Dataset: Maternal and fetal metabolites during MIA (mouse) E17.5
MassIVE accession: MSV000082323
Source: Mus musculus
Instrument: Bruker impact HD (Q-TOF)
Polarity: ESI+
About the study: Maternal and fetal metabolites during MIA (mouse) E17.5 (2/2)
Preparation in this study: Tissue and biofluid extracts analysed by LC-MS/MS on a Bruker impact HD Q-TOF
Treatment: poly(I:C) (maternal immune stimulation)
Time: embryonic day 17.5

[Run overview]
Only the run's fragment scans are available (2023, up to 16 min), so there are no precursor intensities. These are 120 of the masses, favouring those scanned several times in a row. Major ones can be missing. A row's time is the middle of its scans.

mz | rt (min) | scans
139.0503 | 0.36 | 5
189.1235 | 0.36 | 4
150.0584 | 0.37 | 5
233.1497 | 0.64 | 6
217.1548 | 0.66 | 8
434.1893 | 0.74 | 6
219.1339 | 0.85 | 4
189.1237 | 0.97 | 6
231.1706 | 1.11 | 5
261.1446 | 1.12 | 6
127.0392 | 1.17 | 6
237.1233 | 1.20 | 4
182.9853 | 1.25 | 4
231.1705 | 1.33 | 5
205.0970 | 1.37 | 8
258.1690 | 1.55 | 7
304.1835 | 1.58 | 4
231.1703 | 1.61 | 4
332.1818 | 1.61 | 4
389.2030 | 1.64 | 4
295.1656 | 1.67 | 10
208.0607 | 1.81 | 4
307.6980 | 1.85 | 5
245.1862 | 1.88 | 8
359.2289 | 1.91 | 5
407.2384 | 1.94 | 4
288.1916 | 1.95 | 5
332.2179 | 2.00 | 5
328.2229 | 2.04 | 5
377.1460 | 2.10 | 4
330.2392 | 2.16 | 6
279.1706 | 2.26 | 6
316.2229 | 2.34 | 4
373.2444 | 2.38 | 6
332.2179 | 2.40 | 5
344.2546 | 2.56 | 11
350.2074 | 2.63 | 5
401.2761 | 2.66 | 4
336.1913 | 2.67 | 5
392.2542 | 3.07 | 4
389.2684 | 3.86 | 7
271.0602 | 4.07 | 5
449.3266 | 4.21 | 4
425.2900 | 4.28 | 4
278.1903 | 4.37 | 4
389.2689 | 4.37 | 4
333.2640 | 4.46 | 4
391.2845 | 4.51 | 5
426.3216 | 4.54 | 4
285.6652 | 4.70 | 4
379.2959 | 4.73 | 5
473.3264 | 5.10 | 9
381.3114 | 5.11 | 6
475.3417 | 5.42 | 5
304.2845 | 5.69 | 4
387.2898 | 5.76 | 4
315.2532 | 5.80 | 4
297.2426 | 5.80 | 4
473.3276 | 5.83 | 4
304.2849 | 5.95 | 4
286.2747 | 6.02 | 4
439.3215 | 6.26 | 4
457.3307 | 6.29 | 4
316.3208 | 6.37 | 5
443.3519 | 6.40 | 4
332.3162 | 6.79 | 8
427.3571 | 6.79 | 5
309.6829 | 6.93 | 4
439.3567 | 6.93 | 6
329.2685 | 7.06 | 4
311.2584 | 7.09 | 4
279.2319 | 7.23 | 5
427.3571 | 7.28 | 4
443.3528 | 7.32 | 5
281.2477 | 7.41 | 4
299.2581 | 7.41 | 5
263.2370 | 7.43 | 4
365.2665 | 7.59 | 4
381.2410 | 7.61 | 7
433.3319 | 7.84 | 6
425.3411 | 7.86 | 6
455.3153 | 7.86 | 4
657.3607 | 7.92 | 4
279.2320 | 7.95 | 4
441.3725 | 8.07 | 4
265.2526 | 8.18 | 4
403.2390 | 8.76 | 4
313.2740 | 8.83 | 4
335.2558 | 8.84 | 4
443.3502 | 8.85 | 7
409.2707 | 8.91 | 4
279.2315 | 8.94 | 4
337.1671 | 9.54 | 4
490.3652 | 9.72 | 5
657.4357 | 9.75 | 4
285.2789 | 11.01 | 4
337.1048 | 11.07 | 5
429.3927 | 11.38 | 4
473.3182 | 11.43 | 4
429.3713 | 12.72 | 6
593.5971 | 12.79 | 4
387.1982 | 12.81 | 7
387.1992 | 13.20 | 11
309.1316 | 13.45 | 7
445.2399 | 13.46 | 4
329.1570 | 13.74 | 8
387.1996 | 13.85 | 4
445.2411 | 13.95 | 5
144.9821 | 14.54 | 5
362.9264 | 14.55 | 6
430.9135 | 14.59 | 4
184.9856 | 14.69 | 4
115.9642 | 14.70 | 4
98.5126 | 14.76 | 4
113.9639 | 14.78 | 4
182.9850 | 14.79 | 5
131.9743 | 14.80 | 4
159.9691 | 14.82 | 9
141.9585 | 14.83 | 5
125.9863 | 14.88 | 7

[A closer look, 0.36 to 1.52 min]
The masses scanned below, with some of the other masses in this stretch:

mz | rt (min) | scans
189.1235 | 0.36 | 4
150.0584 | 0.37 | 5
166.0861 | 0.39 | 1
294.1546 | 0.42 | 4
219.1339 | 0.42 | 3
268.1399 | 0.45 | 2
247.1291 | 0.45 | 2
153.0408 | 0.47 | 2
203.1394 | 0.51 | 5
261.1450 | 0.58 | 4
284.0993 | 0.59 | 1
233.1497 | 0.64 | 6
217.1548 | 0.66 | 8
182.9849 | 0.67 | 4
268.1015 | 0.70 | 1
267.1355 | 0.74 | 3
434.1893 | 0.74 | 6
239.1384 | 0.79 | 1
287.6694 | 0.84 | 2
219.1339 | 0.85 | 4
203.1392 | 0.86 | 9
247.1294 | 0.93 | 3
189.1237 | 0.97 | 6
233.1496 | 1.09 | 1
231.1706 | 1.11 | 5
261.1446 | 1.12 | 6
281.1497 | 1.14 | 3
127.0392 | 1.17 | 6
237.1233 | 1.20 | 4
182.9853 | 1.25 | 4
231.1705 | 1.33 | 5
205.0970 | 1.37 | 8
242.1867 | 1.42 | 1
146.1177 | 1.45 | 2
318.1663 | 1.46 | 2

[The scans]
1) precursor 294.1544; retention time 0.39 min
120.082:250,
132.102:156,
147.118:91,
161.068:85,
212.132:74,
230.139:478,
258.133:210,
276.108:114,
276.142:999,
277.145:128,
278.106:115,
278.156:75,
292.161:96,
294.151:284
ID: Ion C12H24NO7+, likely [M+H]+ of C12H23NO7; structure open.
Fragment ions: 276.142: C12H22NO6+; 258.133: C12H20NO5+; 230.139: C11H20NO4+; 147.118: C11H15+; 132.102: C6H14NO2+; 120.082: C8H10N+

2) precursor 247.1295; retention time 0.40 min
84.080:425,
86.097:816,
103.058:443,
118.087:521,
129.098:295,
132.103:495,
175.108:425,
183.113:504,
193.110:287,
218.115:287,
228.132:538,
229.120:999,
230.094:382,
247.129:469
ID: Best ion formula, uncertain: C10H19N2O5+. A better scan would help confirm this.

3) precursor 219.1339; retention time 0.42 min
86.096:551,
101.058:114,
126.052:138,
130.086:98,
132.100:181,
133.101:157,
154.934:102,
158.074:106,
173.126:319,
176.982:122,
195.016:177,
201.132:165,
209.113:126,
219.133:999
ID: Ion C9H19N2O4+, likely [M+H]+ of C9H18N2O4; structure open.

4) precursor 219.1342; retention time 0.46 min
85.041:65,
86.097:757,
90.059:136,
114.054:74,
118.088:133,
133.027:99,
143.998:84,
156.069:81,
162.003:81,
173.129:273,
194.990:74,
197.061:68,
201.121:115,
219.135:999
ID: Ion C9H19N2O4+, likely [M+H]+ of C9H18N2O4; structure open. Likely class: Carboxylic acids and derivatives.
Fragment ions: 219.135: precursor; 173.129: C8H17N2O2+; 114.054: C5H8NO2+; 86.097: C5H12N+

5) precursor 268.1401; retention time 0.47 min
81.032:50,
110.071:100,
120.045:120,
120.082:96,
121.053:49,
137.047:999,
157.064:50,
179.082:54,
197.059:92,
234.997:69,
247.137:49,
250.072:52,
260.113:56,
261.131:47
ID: Best ion formula, uncertain: C11H18N5O3+.
Fragment ions: 179.082: C9H11N2O2+; 137.047: C5H5N4O+; 120.082: C8H10N+; 120.045: C7H6NO+; 110.071: C5H8N3+

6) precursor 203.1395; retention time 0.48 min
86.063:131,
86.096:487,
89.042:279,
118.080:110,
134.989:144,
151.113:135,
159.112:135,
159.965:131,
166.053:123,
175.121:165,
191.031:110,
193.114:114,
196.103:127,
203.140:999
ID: Best ion formula, uncertain: C9H19N2O3+.

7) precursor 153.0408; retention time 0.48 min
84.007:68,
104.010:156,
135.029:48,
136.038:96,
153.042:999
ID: Ion C5H5N4O2+, likely [M+H]+ of C5H4N4O2; structure open.
Fragment ions: 153.042: precursor; 135.029: C5H3N4O+
Candidates for C5H4N4O2 [M+H]+, with the chance of each: 0.10 3-hydroxy-7H-purin-6-one, O=c1ncn(O)c2nc[nH]c12; 0.06 3-oxido-3,9-dihydropurin-3-ium-6-one, O=C1N=C[NH+]([O-])c2[nH]cnc21; 0.06 7-oxido-1,7-dihydropurin-7-ium-6-one, O=c1[nH]cnc2c1[NH+]([O-])C=N2; 0.78 something else

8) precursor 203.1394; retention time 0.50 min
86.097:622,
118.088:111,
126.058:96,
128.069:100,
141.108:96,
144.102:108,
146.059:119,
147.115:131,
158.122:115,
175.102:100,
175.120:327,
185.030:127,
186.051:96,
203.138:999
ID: Ion C9H19N2O3+, likely [M+H]+ of C9H18N2O3; structure open.

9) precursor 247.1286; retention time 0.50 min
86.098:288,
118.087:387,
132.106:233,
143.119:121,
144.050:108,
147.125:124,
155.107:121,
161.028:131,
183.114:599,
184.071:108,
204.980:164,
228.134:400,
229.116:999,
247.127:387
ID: Ion formula C10H19N2O5+; adduct and structure open.

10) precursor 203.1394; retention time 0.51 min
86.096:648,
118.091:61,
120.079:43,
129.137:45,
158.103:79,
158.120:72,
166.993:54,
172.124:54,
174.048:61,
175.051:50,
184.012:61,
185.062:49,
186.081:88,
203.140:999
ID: Ion C9H19N2O3+, likely [M+H]+ of C9H18N2O3; structure open. Likely class: Carboxylic acids and derivatives.
Fragment ions: 203.140: precursor; 86.096: C5H12N+

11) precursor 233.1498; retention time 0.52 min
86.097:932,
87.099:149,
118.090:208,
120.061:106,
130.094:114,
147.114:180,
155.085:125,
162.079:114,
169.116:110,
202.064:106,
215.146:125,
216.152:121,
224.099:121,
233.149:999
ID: Ion C10H21N2O4+, likely [M+H]+ of C10H20N2O4; structure open.

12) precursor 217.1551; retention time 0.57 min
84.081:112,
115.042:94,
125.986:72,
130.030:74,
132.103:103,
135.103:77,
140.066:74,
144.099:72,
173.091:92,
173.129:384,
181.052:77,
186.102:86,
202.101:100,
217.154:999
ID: Best ion formula, uncertain: C10H21N2O3+. A better scan would help confirm this.

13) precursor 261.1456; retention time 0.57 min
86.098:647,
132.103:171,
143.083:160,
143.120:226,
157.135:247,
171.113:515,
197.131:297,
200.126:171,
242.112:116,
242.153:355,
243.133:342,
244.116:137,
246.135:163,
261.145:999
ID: Best ion formula, uncertain: C11H21N2O5+. A better scan would help confirm this.

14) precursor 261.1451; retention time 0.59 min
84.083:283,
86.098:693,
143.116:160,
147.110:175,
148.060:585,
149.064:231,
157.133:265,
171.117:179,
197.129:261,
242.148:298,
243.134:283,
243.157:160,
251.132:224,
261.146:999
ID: Ion formula C11H21N2O5+; adduct and structure open. A better scan would help confirm this.

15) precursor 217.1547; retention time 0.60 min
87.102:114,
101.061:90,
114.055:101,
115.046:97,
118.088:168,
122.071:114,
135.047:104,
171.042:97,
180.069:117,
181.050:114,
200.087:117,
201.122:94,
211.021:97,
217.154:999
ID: Best ion formula, uncertain: C10H21N2O3+. A better scan would help confirm this.

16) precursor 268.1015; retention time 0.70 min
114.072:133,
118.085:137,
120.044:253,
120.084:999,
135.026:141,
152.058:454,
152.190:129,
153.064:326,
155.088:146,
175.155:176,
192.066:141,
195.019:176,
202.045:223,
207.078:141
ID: Low-mass fragments fit 118.085 C5H12NO2+.

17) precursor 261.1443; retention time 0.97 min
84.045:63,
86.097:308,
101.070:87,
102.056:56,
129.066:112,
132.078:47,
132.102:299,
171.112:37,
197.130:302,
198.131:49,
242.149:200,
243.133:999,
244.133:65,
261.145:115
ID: Tentatively Glu-Leu, CC(C)CC(NC(=O)C(N)CCC(=O)O)C(=O)O or a related isomer (C11H20N2O5, [M+H]+). Likely class: Carboxylic acids and derivatives.
Fragment ions: 261.145: precursor; 243.133: C11H19N2O4+; 197.130: C10H17N2O2+; 132.102: C6H14NO2+; 129.066: C5H9N2O2+; 102.056: C4H8NO2+; 101.070: C4H9N2O+; 86.097: C5H12N+; 84.045: C4H6NO+
Candidates for C11H20N2O5 [M+H]+, with the chance of each: 0.18 Glu-Leu, CC(C)CC(NC(=O)C(N)CCC(=O)O)C(=O)O; 0.14 glutamylisoleucine, CCC(C)C(NC(=O)C(N)CCC(=O)O)C(=O)O; 0.05 gamma-Glutamylleucine, CC(C)CC(NC(=O)CCC(N)C(=O)O)C(=O)O; 0.63 something else

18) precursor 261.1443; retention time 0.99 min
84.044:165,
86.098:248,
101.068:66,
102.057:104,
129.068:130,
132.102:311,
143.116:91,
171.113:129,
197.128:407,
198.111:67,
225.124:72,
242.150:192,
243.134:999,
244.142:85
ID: Ion C11H21N2O5+, likely [M+H]+ of C11H20N2O5; structure open. Likely class: Carboxylic acids and derivatives.
Fragment ions: 243.134: C11H19N2O4+; 225.124: C11H17N2O3+; 197.128: C10H17N2O2+; 171.113: C8H15N2O2+; 132.102: C6H14NO2+; 86.098: C5H12N+; 84.044: C4H6NO+
Candidates for C11H20N2O5 [M+H]+, with the chance of each: 0.17 Glu-Leu, CC(C)CC(NC(=O)C(N)CCC(=O)O)C(=O)O; 0.14 glutamylisoleucine, CCC(C)C(NC(=O)C(N)CCC(=O)O)C(=O)O; 0.05 gamma-Glutamylleucine, CC(C)CC(NC(=O)CCC(N)C(=O)O)C(=O)O; 0.64 something else

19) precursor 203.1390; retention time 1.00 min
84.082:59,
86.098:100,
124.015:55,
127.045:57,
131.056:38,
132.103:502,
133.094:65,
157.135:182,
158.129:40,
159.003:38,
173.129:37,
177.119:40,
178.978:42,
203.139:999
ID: Ion C9H19N2O3+, likely [M+H]+ of C9H18N2O3; structure open. Likely class: Carboxylic acids and derivatives.
Fragment ions: 203.139: precursor; 173.129: C8H17N2O2+; 157.135: C8H17N2O+; 132.103: C6H14NO2+; 86.098: C5H12N+; 84.082: C5H10N+
Candidates for C9H18N2O3 [M+H]+, with the chance of each: 0.34 Ala-Leu, CC(C)CC(NC(=O)C(C)N)C(=O)O; 0.23 Ala-Ile, CCC(C)C(NC(=O)C(C)N)C(=O)O; 0.05 H-Beta-Ala-Leu-OH, CC(C)CC(NC(=O)CCN)C(=O)O; 0.38 something else

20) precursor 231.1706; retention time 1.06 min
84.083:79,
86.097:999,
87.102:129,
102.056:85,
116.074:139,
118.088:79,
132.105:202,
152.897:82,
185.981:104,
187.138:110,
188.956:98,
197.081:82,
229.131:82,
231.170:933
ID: Ion C11H23N2O3+, likely [M+H]+ of C11H22N2O3; structure open. Likely class: Carboxylic acids and derivatives.
Fragment ions: 231.170: precursor; 102.056: C4H8NO2+; 86.097: C5H12N+
Candidates for C11H22N2O3 [M+H]+, with the chance of each: 0.08 H-Ile-Val-OH, CCC(C)C(N)C(=O)NC(C(=O)O)C(C)C; 0.04 Leucylvaline, CC(C)CC(N)C(=O)NC(C(=O)O)C(C)C; 0.88 something else

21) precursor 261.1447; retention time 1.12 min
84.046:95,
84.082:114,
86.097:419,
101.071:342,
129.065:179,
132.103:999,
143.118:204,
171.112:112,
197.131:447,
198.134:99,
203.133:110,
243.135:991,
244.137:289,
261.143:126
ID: Ion C11H21N2O5+, likely [M+H]+ of C11H20N2O5; structure open. Likely class: Carboxylic acids and derivatives.
Fragment ions: 261.143: precursor; 243.135: C11H19N2O4+; 171.112: C8H15N2O2+; 143.118: C7H15N2O+; 132.103: C6H14NO2+; 129.065: C5H9N2O2+; 101.071: C4H9N2O+; 86.097: C5H12N+; 84.082: C5H10N+; 84.046: C4H6NO+
Candidates for C11H20N2O5 [M+H]+, with the chance of each: 0.18 Glu-Leu, CC(C)CC(NC(=O)C(N)CCC(=O)O)C(=O)O; 0.10 glutamylisoleucine, CCC(C)C(NC(=O)C(N)CCC(=O)O)C(=O)O; 0.72 something else

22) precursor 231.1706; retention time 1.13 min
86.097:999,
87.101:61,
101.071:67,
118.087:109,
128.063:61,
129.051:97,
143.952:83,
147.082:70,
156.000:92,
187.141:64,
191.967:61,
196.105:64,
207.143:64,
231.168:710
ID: Ion C11H23N2O3+, likely [M+H]+ of C11H22N2O3; structure open. Likely class: Carboxylic acids and derivatives.
Fragment ions: 231.168: precursor; 118.087: C5H12NO2+; 101.071: C4H9N2O+; 86.097: C5H12N+

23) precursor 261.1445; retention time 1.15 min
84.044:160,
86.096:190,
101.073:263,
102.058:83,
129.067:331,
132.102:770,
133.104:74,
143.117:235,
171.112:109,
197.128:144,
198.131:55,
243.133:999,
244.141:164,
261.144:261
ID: Ion C11H21N2O5+, likely [M+H]+ of C11H20N2O5; structure open.
Fragment ions: 261.144: precursor; 243.133: C11H19N2O4+; 197.128: C10H17N2O2+; 171.112: C8H15N2O2+; 143.117: C7H15N2O+; 132.102: C6H14NO2+; 129.067: C5H9N2O2+; 86.096: C5H12N+; 84.044: C4H6NO+
Candidates for C11H20N2O5 [M+H]+, with the chance of each: 0.07 glutamylisoleucine, CCC(C)C(NC(=O)C(N)CCC(=O)O)C(=O)O; 0.07 Glu-Leu, CC(C)CC(NC(=O)C(N)CCC(=O)O)C(=O)O; 0.86 something else

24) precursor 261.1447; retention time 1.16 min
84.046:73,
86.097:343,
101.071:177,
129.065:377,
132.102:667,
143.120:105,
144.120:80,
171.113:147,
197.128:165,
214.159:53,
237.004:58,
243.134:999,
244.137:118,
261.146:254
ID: Ion C11H21N2O5+, likely [M+H]+ of C11H20N2O5; structure open. Likely class: Carboxylic acids and derivatives.
Fragment ions: 261.146: precursor; 243.134: C11H19N2O4+; 197.128: C10H17N2O2+; 171.113: C8H15N2O2+; 132.102: C6H14NO2+; 129.065: C5H9N2O2+; 101.071: C4H9N2O+; 86.097: C5H12N+; 84.046: C4H6NO+
Candidates for C11H20N2O5 [M+H]+, with the chance of each: 0.17 Glu-Leu, CC(C)CC(NC(=O)C(N)CCC(=O)O)C(=O)O; 0.14 glutamylisoleucine, CCC(C)C(NC(=O)C(N)CCC(=O)O)C(=O)O; 0.05 gamma-Glutamylleucine, CC(C)CC(NC(=O)CCC(N)C(=O)O)C(=O)O; 0.64 something else

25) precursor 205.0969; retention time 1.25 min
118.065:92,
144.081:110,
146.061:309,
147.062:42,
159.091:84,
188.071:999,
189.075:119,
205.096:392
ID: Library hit: Tryptophan; C11H12N2O2; [M+H]+; NC(Cc1c[nH]c2ccccc12)C(=O)O. The spectrum does not separate it from O=C(O)CNCc1c[nH]c2ccccc12.
Fragment ions: 205.096: precursor; 188.071: C11H10NO2+; 159.091: C10H11N2+; 146.061: C9H8NO+; 144.081: C10H10N+; 118.065: C8H8N+

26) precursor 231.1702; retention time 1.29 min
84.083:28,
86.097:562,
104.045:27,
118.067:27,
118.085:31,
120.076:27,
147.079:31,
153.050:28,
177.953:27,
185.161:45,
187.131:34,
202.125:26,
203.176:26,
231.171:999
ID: Ion C11H23N2O3+, likely [M+H]+ of C11H22N2O3; structure open. Likely class: Carboxylic acids and derivatives.
Fragment ions: 231.171: precursor; 203.176: C10H23N2O2+; 118.085: C5H12NO2+; 86.097: C5H12N+
Candidates for C11H22N2O3 [M+H]+, with the chance of each: 0.14 Leucylvaline, CC(C)CC(N)C(=O)NC(C(=O)O)C(C)C; 0.03 H-Ile-Val-OH, CCC(C)C(N)C(=O)NC(C(=O)O)C(C)C; 0.83 something else

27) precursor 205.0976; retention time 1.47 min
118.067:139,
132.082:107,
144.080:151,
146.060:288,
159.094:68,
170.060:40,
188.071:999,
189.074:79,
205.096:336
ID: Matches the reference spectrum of Tryptophan. Formula C11H12N2O2, ion [M+H]+, structure C(N)(Cc1c[nH]c2ccccc12)C(=O)O. The spectrum does not separate it from O=C(O)CNCc1c[nH]c2ccccc12.
Fragment ions: 205.096: precursor; 188.071: C11H10NO2+; 170.060: C11H8NO+; 146.060: C9H8NO+; 144.080: C10H10N+; 118.067: C8H8N+

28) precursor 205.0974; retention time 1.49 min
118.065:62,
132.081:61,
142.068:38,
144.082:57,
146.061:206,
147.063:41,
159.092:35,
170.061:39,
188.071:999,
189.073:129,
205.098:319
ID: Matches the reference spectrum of Tryptophan. Formula C11H12N2O2, ion [M+H]+, structure NC(Cc1c[nH]c2ccccc12)C(=O)O. The spectrum does not separate it from O=C(O)CNCc1c[nH]c2ccccc12. (Indoles and derivatives).
Fragment ions: 205.098: precursor; 188.071: C11H10NO2+; 170.061: C11H8NO+; 159.092: C10H11N2+; 146.061: C9H8NO+; 132.081: C9H10N+; 118.065: C8H8N+

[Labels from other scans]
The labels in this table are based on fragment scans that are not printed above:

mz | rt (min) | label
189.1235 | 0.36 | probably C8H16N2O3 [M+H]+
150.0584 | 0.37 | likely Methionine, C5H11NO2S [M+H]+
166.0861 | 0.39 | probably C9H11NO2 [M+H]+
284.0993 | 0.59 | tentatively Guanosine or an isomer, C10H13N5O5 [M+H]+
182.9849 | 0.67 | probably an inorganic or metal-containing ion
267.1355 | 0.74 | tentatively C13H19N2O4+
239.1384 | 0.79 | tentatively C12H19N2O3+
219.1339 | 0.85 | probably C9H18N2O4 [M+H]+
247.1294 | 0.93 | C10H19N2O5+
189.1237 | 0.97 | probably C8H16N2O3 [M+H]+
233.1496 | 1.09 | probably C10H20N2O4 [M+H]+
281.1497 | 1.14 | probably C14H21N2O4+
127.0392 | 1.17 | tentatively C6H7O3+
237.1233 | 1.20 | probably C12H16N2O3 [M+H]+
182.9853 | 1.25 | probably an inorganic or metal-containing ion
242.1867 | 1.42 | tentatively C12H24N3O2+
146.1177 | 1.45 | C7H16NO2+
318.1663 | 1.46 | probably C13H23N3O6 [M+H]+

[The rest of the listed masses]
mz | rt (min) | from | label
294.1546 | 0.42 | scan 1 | probably C12H23NO7 [M+H]+
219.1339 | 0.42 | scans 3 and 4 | probably C9H18N2O4 [M+H]+
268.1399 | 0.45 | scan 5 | tentatively C11H18N5O3+
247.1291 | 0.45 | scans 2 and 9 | tentatively C10H19N2O5+
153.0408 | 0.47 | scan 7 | probably C5H4N4O2 [M+H]+
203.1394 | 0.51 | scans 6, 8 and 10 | probably C9H18N2O3 [M+H]+
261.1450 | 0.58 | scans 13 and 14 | tentatively C11H21N2O5+
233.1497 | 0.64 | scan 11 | probably C10H20N2O4 [M+H]+
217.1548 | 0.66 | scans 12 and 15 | tentatively C10H21N2O3+
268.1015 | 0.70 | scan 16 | not assigned
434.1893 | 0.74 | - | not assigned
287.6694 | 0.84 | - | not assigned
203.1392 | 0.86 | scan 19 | probably C9H18N2O3 [M+H]+
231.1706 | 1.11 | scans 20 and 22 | probably C11H22N2O3 [M+H]+
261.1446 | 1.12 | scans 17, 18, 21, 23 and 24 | tentatively Glu-Leu or an isomer, C11H20N2O5 [M+H]+
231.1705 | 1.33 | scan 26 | probably C11H22N2O3 [M+H]+
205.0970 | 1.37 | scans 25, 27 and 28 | putatively Tryptophan or an isomer, C11H12N2O2 [M+H]+